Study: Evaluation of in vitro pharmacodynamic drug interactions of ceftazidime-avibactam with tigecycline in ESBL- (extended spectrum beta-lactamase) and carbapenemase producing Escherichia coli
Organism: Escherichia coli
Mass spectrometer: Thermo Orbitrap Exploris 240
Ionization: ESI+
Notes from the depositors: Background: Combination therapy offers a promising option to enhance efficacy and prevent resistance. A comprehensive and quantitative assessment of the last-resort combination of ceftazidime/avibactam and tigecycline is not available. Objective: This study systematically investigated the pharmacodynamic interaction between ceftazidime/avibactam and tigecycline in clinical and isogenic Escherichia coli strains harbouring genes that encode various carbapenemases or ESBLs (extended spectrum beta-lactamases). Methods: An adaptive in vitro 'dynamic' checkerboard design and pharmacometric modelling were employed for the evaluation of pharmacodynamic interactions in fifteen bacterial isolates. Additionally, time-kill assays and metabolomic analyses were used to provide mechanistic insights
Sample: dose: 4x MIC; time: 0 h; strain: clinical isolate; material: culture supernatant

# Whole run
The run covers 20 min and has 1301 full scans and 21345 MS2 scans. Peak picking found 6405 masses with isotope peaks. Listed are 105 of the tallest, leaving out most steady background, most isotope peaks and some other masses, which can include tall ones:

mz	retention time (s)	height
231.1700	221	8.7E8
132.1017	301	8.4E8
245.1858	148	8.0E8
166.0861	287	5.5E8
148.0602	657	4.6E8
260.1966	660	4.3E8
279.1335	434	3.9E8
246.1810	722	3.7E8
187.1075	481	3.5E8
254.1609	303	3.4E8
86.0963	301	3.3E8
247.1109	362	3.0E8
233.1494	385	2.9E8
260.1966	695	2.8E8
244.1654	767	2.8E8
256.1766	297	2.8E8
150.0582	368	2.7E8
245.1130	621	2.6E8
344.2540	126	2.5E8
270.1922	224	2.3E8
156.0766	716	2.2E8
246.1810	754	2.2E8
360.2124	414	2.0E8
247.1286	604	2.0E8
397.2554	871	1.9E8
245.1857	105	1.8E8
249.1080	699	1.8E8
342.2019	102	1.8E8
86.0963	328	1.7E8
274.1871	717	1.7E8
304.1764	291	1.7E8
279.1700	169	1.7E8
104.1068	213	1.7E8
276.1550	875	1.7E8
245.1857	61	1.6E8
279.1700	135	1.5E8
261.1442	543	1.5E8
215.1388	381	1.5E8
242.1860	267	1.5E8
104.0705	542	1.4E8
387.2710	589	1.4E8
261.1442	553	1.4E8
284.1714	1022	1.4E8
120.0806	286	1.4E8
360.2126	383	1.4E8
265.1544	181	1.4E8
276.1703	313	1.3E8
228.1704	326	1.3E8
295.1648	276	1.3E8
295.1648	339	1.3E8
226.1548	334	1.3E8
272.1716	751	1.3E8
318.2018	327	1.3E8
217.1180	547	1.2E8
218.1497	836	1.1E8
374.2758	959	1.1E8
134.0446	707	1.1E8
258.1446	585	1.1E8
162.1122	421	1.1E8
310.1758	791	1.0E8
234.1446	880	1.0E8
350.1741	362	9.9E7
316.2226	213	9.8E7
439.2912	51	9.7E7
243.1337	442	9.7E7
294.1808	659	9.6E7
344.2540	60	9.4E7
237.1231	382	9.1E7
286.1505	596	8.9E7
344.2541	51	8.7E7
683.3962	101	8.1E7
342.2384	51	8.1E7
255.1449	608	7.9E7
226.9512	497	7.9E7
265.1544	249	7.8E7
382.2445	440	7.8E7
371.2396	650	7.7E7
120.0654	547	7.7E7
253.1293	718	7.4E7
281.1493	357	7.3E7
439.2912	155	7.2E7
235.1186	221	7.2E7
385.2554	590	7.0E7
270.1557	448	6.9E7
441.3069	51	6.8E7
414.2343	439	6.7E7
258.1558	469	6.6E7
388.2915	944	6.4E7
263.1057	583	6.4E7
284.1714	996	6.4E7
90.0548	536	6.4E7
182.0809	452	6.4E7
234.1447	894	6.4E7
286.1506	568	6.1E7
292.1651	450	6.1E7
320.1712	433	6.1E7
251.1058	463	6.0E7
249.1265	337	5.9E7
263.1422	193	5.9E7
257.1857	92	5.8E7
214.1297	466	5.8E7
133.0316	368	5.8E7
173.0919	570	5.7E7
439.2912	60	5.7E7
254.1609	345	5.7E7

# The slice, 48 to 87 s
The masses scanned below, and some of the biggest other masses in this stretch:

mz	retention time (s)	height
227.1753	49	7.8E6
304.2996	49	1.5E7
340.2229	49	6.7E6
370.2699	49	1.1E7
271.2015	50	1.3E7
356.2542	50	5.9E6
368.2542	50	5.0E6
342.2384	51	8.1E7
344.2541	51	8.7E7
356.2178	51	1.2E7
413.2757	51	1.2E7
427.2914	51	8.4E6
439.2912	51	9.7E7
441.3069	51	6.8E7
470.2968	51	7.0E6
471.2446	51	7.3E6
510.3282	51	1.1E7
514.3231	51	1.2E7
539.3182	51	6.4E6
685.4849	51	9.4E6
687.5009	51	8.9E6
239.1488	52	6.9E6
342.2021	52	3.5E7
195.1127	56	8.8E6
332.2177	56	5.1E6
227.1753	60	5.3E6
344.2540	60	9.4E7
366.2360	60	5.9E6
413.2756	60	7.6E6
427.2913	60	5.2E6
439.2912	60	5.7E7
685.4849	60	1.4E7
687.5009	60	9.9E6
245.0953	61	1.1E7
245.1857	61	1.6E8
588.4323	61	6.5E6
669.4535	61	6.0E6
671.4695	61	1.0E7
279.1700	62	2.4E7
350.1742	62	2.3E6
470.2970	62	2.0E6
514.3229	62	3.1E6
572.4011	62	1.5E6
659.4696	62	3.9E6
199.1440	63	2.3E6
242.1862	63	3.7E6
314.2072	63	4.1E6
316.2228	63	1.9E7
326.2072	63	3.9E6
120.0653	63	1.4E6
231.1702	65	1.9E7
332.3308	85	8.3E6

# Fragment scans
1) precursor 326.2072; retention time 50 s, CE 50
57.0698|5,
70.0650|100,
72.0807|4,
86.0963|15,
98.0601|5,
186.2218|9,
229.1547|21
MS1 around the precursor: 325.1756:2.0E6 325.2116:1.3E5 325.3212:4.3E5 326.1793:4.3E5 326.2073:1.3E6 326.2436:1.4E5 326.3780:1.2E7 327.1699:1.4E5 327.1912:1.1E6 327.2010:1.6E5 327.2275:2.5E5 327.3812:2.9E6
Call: C16H28N3O4+; most likely C16H27N3O4 as [M+H]+. No structure assigned. Estimated probability 0.97.
Chance of each structure for C16H27N3O4 [M+H]+: 0.15 Pro-Ile-Pro, CCC(C)C(NC(=O)C1CCCN1)C(=O)N1CCCC1C(=O)O; 0.08 Ile-Pro-Pro, CCC(C)C(N)C(=O)N1CCCC1C(=O)N1CCCC1C(=O)O; 0.07 Pro-Leu-Pro, CC(C)CC(NC(=O)C1CCCN1)C(=O)N1CCCC1C(=O)O; 0.70 other
Peak formulas, by exact mass: m/z 229.1547 C11H21N2O3+ (loss of C5H7NO); m/z 98.0601 C5H8NO+; m/z 86.0963 C5H12N+; m/z 72.0807 C4H10N+; m/z 70.0650 C4H8N+; m/z 57.0698 C4H9+

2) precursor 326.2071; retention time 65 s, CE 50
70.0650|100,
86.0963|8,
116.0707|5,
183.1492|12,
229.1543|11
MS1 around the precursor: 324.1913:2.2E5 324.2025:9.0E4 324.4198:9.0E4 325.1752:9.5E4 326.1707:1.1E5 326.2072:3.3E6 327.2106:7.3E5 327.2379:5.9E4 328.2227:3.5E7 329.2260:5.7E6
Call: C16H28N3O4+; most likely C16H27N3O4 as [M+H]+. No structure assigned. Estimated probability 0.99.
Chance of each structure for C16H27N3O4 [M+H]+: 0.16 Pro-Ile-Pro, CCC(C)C(NC(=O)C1CCCN1)C(=O)N1CCCC1C(=O)O; 0.08 Ile-Pro-Pro, CCC(C)C(N)C(=O)N1CCCC1C(=O)N1CCCC1C(=O)O; 0.07 Pro-Leu-Pro, CC(C)CC(NC(=O)C1CCCN1)C(=O)N1CCCC1C(=O)O; 0.69 other
Peak formulas, by exact mass: m/z 229.1543 C11H21N2O3+ (loss of C5H7NO); m/z 183.1492 C10H19N2O+; m/z 116.0707 C5H10NO2+; m/z 86.0963 C5H12N+; m/z 70.0650 C4H8N+

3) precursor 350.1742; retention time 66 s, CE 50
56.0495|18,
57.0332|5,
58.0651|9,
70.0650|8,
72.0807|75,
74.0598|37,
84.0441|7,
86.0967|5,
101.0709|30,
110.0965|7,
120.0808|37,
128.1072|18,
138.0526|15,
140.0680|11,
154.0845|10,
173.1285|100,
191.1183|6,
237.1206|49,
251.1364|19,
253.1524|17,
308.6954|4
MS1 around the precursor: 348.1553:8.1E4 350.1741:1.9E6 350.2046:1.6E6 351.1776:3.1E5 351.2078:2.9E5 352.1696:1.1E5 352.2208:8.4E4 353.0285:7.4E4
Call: Best ion formula, uncertain: C14H28N3O5S+. Estimated probability 0.57.
Peak formulas, by exact mass: m/z 191.1183 C11H15N2O+; m/z 173.1285 C8H17N2O2+; m/z 128.1072 C7H14NO+; m/z 120.0808 C8H10N+; m/z 110.0965 C7H12N+; m/z 101.0709 C4H9N2O+; m/z 86.0967 C5H12N+; m/z 84.0441 C4H6NO+; m/z 74.0598 C3H8NO+; m/z 72.0807 C4H10N+; m/z 70.0650 C4H8N+; m/z 58.0651 C3H8N+; m/z 57.0332 C3H5O+; m/z 56.0495 C3H6N+

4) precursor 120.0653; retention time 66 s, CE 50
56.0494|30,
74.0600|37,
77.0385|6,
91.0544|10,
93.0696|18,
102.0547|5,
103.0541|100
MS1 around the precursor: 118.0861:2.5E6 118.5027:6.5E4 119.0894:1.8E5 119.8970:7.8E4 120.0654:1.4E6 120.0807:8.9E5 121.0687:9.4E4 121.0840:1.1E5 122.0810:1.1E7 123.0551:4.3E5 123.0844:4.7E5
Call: Composition C4H10NO3+; not identified further.

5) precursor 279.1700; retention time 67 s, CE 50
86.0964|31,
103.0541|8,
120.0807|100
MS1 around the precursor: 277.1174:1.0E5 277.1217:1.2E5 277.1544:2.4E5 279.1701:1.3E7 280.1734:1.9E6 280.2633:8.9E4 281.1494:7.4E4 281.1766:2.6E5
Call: [M+H]+ of C15H22N2O3; a weak lead is H-Phe-Leu-OH, CC(C)CC(NC(=O)C(N)Cc1ccccc1)C(=O)O or something close to it. Estimated probability 0.55.
Peak formulas, by exact mass: m/z 120.0807 C8H10N+; m/z 103.0541 C8H7+; m/z 86.0964 C5H12N+

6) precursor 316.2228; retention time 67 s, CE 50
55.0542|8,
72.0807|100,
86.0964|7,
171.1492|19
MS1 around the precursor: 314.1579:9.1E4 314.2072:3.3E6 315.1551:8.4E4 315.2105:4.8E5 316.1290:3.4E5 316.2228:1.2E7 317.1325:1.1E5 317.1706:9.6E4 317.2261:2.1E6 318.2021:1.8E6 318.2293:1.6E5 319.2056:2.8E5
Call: [M+H]+ of C15H29N3O4; probably CC(C)C(N)C(=O)NC(C(=O)NC(C(=O)O)C(C)C)C(C)C or a near isomer. Estimated probability 0.77.
Peak formulas, by exact mass: m/z 171.1492 C9H19N2O+; m/z 86.0964 C5H12N+; m/z 72.0807 C4H10N+; m/z 55.0542 C4H7+

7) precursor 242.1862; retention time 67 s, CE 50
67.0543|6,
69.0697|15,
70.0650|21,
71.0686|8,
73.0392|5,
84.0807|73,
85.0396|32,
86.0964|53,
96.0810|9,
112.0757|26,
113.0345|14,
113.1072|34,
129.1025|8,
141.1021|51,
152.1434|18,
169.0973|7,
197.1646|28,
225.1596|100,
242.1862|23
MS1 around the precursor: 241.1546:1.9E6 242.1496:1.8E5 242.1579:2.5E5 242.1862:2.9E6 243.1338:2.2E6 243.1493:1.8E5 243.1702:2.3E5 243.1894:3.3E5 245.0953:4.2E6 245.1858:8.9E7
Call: C12H24N3O2+; most likely C12H23N3O2 as [M+H]+. No structure assigned. Estimated probability 0.73.
Chance of each structure for C12H23N3O2 [M+H]+: 0.34 3-(4-aminobutyl)-6-(2-methylpropyl)piperazine-2,5-dione, CC(C)CC1NC(=O)C(CCCCN)NC1=O; 0.12 3-(4-aminobutyl)-6-[(2S)-butan-2-yl]piperazine-2,5-dione, CCC(C)C1NC(=O)C(CCCCN)NC1=O (in silico); 0.54 other
Peak formulas, by exact mass: m/z 242.1862 precursor; m/z 225.1596 C12H21N2O2+ (loss of NH3); m/z 197.1646 C11H21N2O+ (loss of CH3NO); m/z 169.0973 C8H13N2O2+ (loss of C4H11N); m/z 152.1434 C10H18N+ (loss of C2H6N2O2); m/z 141.1021 C7H13N2O+; m/z 129.1025 C6H13N2O+; m/z 113.1072 C6H13N2+; m/z 113.0345 C4H5N2O2+; m/z 112.0757 C6H10NO+; m/z 96.0810 C6H10N+; m/z 86.0964 C5H12N+; m/z 85.0396 C3H5N2O+; m/z 84.0807 C5H10N+; m/z 73.0392 C2H5N2O+; m/z 70.0650 C4H8N+; m/z 69.0697 C5H9+; m/z 67.0543 C5H7+

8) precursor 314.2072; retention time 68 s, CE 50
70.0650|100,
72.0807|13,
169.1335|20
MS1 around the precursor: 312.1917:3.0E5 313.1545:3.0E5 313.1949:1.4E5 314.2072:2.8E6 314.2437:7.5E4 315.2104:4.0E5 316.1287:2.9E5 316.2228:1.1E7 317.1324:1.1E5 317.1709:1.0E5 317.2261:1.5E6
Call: [M+H]+ of C15H27N3O4; a weak lead is Pro-Val-Val, CC(C)C(NC(=O)C(NC(=O)C1CCCN1)C(C)C)C(=O)O or something close to it. Estimated probability 0.67.
Peak formulas, by exact mass: m/z 169.1335 C9H17N2O+; m/z 72.0807 C4H10N+; m/z 70.0650 C4H8N+

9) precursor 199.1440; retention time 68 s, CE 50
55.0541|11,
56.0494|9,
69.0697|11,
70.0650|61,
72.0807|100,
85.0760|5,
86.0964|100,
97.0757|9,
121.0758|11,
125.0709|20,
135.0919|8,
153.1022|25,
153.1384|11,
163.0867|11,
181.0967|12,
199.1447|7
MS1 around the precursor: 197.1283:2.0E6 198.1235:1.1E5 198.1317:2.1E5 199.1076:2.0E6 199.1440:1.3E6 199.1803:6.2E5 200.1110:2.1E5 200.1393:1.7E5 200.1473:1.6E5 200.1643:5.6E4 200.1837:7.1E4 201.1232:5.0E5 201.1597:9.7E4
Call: Composition C10H19N2O2+; not identified further. Estimated probability 1.00.
Chance of each structure for C10H18N2O2 [M+H]+: 0.22 3,6-Diisopropylpiperazine-2,5-dione, CC(C)C1NC(=O)C(C(C)C)NC1=O; 0.14 3-propan-2-yl-6-propylpiperazine-2,5-dione, CCCC1NC(=O)C(C(C)C)NC1=O; 0.64 other
Peak formulas, by exact mass: m/z 199.1447 precursor; m/z 153.1384 C9H17N2+ (loss of CH2O2); m/z 153.1022 C8H13N2O+ (loss of C2H6O); m/z 135.0919 C8H11N2+; m/z 125.0709 C6H9N2O+ (loss of C4H10O); m/z 121.0758 C7H9N2+; m/z 97.0757 C5H9N2+; m/z 86.0964 C5H12N+; m/z 85.0760 C4H9N2+; m/z 72.0807 C4H10N+; m/z 70.0650 C4H8N+; m/z 69.0697 C5H9+; m/z 56.0494 C3H6N+; m/z 55.0541 C4H7+

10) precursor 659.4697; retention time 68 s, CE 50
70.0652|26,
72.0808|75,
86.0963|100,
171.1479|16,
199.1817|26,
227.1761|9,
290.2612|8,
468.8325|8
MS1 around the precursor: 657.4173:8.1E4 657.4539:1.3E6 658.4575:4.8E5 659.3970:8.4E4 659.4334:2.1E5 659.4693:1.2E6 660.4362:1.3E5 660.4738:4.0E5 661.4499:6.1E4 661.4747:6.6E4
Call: Best ion formula, uncertain: C32H63N6O8+. Estimated probability 0.84.
Chance of each structure for C16H31N3O4 [2M+H]+: 0.18 Val-Leu-Val, CC(C)CC(NC(=O)C(N)C(C)C)C(=O)NC(C(=O)O)C(C)C; 0.08 Val-Val-Ile, CCC(C)C(NC(=O)C(NC(=O)C(N)C(C)C)C(C)C)C(=O)O; 0.05 Val-Ile-Val, CCC(C)C(NC(=O)C(N)C(C)C)C(=O)NC(C(=O)O)C(C)C; 0.04 Val-Val-Leu, CC(C)CC(NC(=O)C(NC(=O)C(N)C(C)C)C(C)C)C(=O)O; 0.65 other
Peak formulas, by exact mass: m/z 227.1761 C12H23N2O2+; m/z 86.0963 C5H12N+; m/z 72.0808 C4H10N+; m/z 70.0652 C4H8N+

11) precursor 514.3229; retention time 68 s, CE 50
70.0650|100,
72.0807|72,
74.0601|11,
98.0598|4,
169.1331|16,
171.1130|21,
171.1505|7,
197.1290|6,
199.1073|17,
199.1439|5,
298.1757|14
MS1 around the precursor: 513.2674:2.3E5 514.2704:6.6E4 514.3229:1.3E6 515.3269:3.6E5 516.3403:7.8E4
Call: C24H44N5O7+; most likely C24H43N5O7 as [M+H]+. No structure assigned. Estimated probability 0.99. Class: Polypeptides.
Chance of each structure for C24H43N5O7 [M+H]+: 0.22 CC(C)C(NC(=O)C(NC(=O)C(NC(=O)C1CCCN1C(=O)C(N)C(C)O)C(C)C)C(C)C)C(=O)O (in silico); 0.78 other
Peak formulas, by exact mass: m/z 298.1757 C14H24N3O4+; m/z 199.1439 C10H19N2O2+; m/z 199.1073 C9H15N2O3+; m/z 197.1290 C10H17N2O2+; m/z 171.1130 C8H15N2O2+; m/z 169.1331 C9H17N2O+; m/z 98.0598 C5H8NO+; m/z 74.0601 C3H8NO+; m/z 72.0807 C4H10N+; m/z 70.0650 C4H8N+

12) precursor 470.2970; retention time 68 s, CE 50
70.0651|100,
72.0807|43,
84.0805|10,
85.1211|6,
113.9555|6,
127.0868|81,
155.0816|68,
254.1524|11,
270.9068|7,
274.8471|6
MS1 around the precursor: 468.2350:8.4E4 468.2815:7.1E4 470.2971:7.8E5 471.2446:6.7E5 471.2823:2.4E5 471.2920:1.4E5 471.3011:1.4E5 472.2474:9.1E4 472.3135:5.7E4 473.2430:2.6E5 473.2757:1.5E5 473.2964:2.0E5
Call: C22H40N5O6+; most likely C22H39N5O6 as [M+H]+. No structure assigned. Estimated probability 0.99. Class: Polypeptides.
Chance of each structure for C22H39N5O6 [M+H]+: 0.21 CC(C)C(NC(=O)C(NC(=O)C(NC(=O)C1CCCN1C(=O)CN)C(C)C)C(C)C)C(=O)O (in silico); 0.79 other
Peak formulas, by exact mass: m/z 254.1524 C15H18N4+•; m/z 155.0816 C7H11N2O2+; m/z 127.0868 C6H11N2O+; m/z 84.0805 C5H10N+; m/z 72.0807 C4H10N+; m/z 70.0651 C4H8N+

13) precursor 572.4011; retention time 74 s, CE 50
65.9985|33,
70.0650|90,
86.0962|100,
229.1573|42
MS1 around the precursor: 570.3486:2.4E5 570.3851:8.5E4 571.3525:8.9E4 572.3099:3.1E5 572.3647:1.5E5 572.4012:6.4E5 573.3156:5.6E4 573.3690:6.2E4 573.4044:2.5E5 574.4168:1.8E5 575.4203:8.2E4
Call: Best ion formula, uncertain: C28H54N5O7+. This spectrum alone may not be enough to confirm it. Estimated probability 0.84.
Peak formulas, by exact mass: m/z 229.1573 C14H19N3+•; m/z 86.0962 C5H12N+; m/z 70.0650 C4H8N+

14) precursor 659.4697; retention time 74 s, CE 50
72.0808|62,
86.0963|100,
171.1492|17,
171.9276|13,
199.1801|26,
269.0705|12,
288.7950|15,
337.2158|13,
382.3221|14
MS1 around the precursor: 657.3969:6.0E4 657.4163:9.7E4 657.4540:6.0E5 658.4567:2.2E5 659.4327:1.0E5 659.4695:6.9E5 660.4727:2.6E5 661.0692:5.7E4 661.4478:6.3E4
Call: Best ion formula, uncertain: C32H63N6O8+. Estimated probability 0.84.
Chance of each structure for C16H31N3O4 [2M+H]+: 0.18 Val-Leu-Val, CC(C)CC(NC(=O)C(N)C(C)C)C(=O)NC(C(=O)O)C(C)C; 0.08 Val-Val-Ile, CCC(C)C(NC(=O)C(NC(=O)C(N)C(C)C)C(C)C)C(=O)O; 0.05 Val-Ile-Val, CCC(C)C(NC(=O)C(N)C(C)C)C(=O)NC(C(=O)O)C(C)C; 0.04 Val-Val-Leu, CC(C)CC(NC(=O)C(NC(=O)C(N)C(C)C)C(C)C)C(=O)O; 0.65 other
Peak formulas, by exact mass: m/z 337.2158 C23H29O2+; m/z 199.1801 C11H23N2O+; m/z 171.1492 C9H19N2O+; m/z 86.0963 C5H12N+; m/z 72.0808 C4H10N+

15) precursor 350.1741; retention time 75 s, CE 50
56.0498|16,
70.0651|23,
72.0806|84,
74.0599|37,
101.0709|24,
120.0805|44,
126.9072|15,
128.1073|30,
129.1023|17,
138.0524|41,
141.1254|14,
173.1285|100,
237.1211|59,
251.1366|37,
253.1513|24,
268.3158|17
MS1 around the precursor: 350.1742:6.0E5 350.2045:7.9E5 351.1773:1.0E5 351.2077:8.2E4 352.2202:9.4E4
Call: Best ion formula, uncertain: C14H28N3O5S+. Estimated probability 0.57. The spectrum may be mixed.
Peak formulas, by exact mass: m/z 173.1285 C8H17N2O2+; m/z 129.1023 C6H13N2O+; m/z 128.1073 C7H14NO+; m/z 120.0805 C8H10N+; m/z 101.0709 C4H9N2O+; m/z 74.0599 C3H8NO+; m/z 72.0806 C4H10N+; m/z 70.0651 C4H8N+; m/z 56.0498 C3H6N+

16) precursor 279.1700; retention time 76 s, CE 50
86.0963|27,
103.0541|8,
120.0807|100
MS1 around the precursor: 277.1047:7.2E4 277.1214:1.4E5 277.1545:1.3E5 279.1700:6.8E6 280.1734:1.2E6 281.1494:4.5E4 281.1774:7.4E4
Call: [M+H]+ of C15H22N2O3; a weak lead is H-Phe-Leu-OH, CC(C)CC(NC(=O)C(N)Cc1ccccc1)C(=O)O or something close to it. Estimated probability 0.55. Class: Carboxylic acids and derivatives.
Peak formulas, by exact mass: m/z 120.0807 C8H10N+; m/z 103.0541 C8H7+; m/z 86.0963 C5H12N+

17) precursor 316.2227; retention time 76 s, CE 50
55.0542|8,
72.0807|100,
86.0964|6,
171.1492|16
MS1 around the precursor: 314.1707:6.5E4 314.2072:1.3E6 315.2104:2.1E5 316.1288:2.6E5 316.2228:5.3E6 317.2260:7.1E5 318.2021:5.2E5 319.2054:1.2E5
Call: [M+H]+ of C15H29N3O4; probably CC(C)C(N)C(=O)NC(C(=O)NC(C(=O)O)C(C)C)C(C)C or a near isomer. Estimated probability 0.77.
Peak formulas, by exact mass: m/z 171.1492 C9H19N2O+; m/z 86.0964 C5H12N+; m/z 72.0807 C4H10N+; m/z 55.0542 C4H7+

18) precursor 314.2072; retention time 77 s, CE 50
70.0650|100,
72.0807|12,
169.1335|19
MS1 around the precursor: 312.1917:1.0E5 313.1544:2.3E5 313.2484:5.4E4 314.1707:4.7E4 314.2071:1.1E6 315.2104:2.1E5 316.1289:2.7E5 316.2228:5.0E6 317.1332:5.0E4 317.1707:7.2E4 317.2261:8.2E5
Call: [M+H]+ of C15H27N3O4; a weak lead is Pro-Val-Val, CC(C)C(NC(=O)C(NC(=O)C1CCCN1)C(C)C)C(=O)O or something close to it. Estimated probability 0.67.
Peak formulas, by exact mass: m/z 169.1335 C9H17N2O+; m/z 72.0807 C4H10N+; m/z 70.0650 C4H8N+

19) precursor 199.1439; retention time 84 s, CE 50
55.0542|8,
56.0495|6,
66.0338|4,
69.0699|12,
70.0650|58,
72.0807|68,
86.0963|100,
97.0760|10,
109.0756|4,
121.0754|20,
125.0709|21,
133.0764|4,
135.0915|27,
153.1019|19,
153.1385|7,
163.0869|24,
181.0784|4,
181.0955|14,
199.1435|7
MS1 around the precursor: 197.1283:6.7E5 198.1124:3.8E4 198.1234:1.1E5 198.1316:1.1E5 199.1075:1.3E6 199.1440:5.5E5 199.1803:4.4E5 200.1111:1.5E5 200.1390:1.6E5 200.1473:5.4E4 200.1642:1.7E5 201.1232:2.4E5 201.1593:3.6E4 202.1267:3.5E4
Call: C10H19N2O2+; most likely C10H18N2O2 as [M+H]+. No structure assigned. Estimated probability 0.82. The spectrum may be mixed.
Peak formulas, by exact mass: m/z 199.1435 precursor; m/z 153.1385 C9H17N2+ (loss of CH2O2); m/z 153.1019 C8H13N2O+ (loss of C2H6O); m/z 135.0915 C8H11N2+; m/z 133.0764 C8H9N2+; m/z 125.0709 C6H9N2O+ (loss of C4H10O); m/z 121.0754 C7H9N2+; m/z 109.0756 C6H9N2+ (loss of C4H10O2); m/z 97.0760 C5H9N2+; m/z 86.0963 C5H12N+; m/z 72.0807 C4H10N+; m/z 70.0650 C4H8N+; m/z 69.0699 C5H9+; m/z 66.0338 C4H4N+; m/z 56.0495 C3H6N+; m/z 55.0542 C4H7+

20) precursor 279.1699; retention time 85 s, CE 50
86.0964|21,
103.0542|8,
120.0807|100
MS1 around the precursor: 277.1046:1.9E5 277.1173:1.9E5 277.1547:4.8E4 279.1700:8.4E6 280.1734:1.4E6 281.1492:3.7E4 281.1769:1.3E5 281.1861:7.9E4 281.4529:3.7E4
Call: [M+H]+ of C15H22N2O3; a weak lead is H-Phe-Leu-OH, CC(C)CC(NC(=O)C(N)Cc1ccccc1)C(=O)O or something close to it. Estimated probability 0.55. Class: Carboxylic acids and derivatives.
Peak formulas, by exact mass: m/z 120.0807 C8H10N+; m/z 103.0542 C8H7+; m/z 86.0964 C5H12N+

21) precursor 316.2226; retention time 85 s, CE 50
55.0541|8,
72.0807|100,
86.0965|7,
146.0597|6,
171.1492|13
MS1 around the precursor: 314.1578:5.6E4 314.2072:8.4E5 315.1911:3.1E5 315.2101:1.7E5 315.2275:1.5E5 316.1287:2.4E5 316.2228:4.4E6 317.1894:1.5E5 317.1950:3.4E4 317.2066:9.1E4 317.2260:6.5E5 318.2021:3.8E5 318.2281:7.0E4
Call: [M+H]+ of C15H29N3O4; probably CC(C)C(N)C(=O)NC(C(=O)NC(C(=O)O)C(C)C)C(C)C or a near isomer. Estimated probability 0.77. Class: Polypeptides.
Peak formulas, by exact mass: m/z 171.1492 C9H19N2O+; m/z 146.0597 C9H8NO+; m/z 86.0965 C5H12N+; m/z 72.0807 C4H10N+; m/z 55.0541 C4H7+

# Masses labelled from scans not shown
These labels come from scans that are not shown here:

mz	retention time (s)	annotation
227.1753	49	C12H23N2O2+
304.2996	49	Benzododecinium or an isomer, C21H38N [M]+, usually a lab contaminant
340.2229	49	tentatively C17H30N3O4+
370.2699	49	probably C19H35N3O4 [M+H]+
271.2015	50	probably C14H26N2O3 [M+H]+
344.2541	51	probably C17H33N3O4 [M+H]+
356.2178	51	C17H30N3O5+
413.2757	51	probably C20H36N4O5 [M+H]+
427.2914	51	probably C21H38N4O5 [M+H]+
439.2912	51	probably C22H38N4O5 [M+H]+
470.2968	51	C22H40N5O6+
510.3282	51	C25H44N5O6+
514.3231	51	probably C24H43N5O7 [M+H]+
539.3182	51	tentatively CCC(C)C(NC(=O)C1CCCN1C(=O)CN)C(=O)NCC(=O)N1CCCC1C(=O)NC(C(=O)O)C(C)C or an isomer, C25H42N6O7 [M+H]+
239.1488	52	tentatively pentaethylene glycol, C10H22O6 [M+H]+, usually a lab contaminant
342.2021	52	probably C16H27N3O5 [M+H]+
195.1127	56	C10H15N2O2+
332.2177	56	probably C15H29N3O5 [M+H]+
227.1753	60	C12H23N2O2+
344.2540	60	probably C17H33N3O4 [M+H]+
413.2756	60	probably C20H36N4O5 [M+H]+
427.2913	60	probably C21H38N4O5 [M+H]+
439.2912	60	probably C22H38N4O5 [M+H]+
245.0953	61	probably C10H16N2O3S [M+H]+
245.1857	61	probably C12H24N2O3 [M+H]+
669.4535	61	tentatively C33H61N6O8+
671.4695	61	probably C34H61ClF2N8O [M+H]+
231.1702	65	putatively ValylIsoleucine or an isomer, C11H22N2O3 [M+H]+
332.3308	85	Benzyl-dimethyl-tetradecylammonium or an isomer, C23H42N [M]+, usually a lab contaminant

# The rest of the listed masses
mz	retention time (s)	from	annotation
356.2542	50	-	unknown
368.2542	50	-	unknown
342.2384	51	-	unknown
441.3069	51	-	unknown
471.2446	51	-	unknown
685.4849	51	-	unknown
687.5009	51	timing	probably [2M+H]+ of the molecule that gives 344.2541 (C17H33N3O4)
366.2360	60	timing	probably [M+Na]+ of the molecule that gives 344.2540 (C17H33N3O4)
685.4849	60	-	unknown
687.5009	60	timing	probably [2M+H]+ of the molecule that gives 344.2540 (C17H33N3O4)
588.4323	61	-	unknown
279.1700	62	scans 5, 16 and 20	tentatively H-Phe-Leu-OH or an isomer, C15H22N2O3 [M+H]+
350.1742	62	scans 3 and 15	tentatively C14H28N3O5S+
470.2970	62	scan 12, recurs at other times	probably C22H39N5O6 [M+H]+ (perhaps background, or a peak's tail)
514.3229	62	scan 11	probably C24H43N5O7 [M+H]+
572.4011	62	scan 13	tentatively C28H54N5O7+
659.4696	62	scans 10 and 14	tentatively C32H63N6O8+
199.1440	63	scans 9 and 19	probably C10H18N2O2 [M+H]+ (the spectrum may be mixed)
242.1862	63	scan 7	probably C12H23N3O2 [M+H]+
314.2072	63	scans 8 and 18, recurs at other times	tentatively Pro-Val-Val or an isomer, C15H27N3O4 [M+H]+ (perhaps background, or a peak's tail)
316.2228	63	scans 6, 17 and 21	likely CC(C)C(N)C(=O)NC(C(=O)NC(C(=O)O)C(C)C)C(C)C or an isomer, C15H29N3O4 [M+H]+
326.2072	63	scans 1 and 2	probably C16H27N3O4 [M+H]+
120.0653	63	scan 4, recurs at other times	probably C4H10NO3+ (perhaps background, or a peak's tail)

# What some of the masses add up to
- At 51 s, 2 masses probably come from one molecule, C17H33N3O4: 344.2541 [M+H]+ and 687.5009 [2M+H]+.
- At 60 s, 3 masses probably come from one molecule, C17H33N3O4: 344.2540 [M+H]+, 366.2360 [M+Na]+ and 687.5009 [2M+H]+.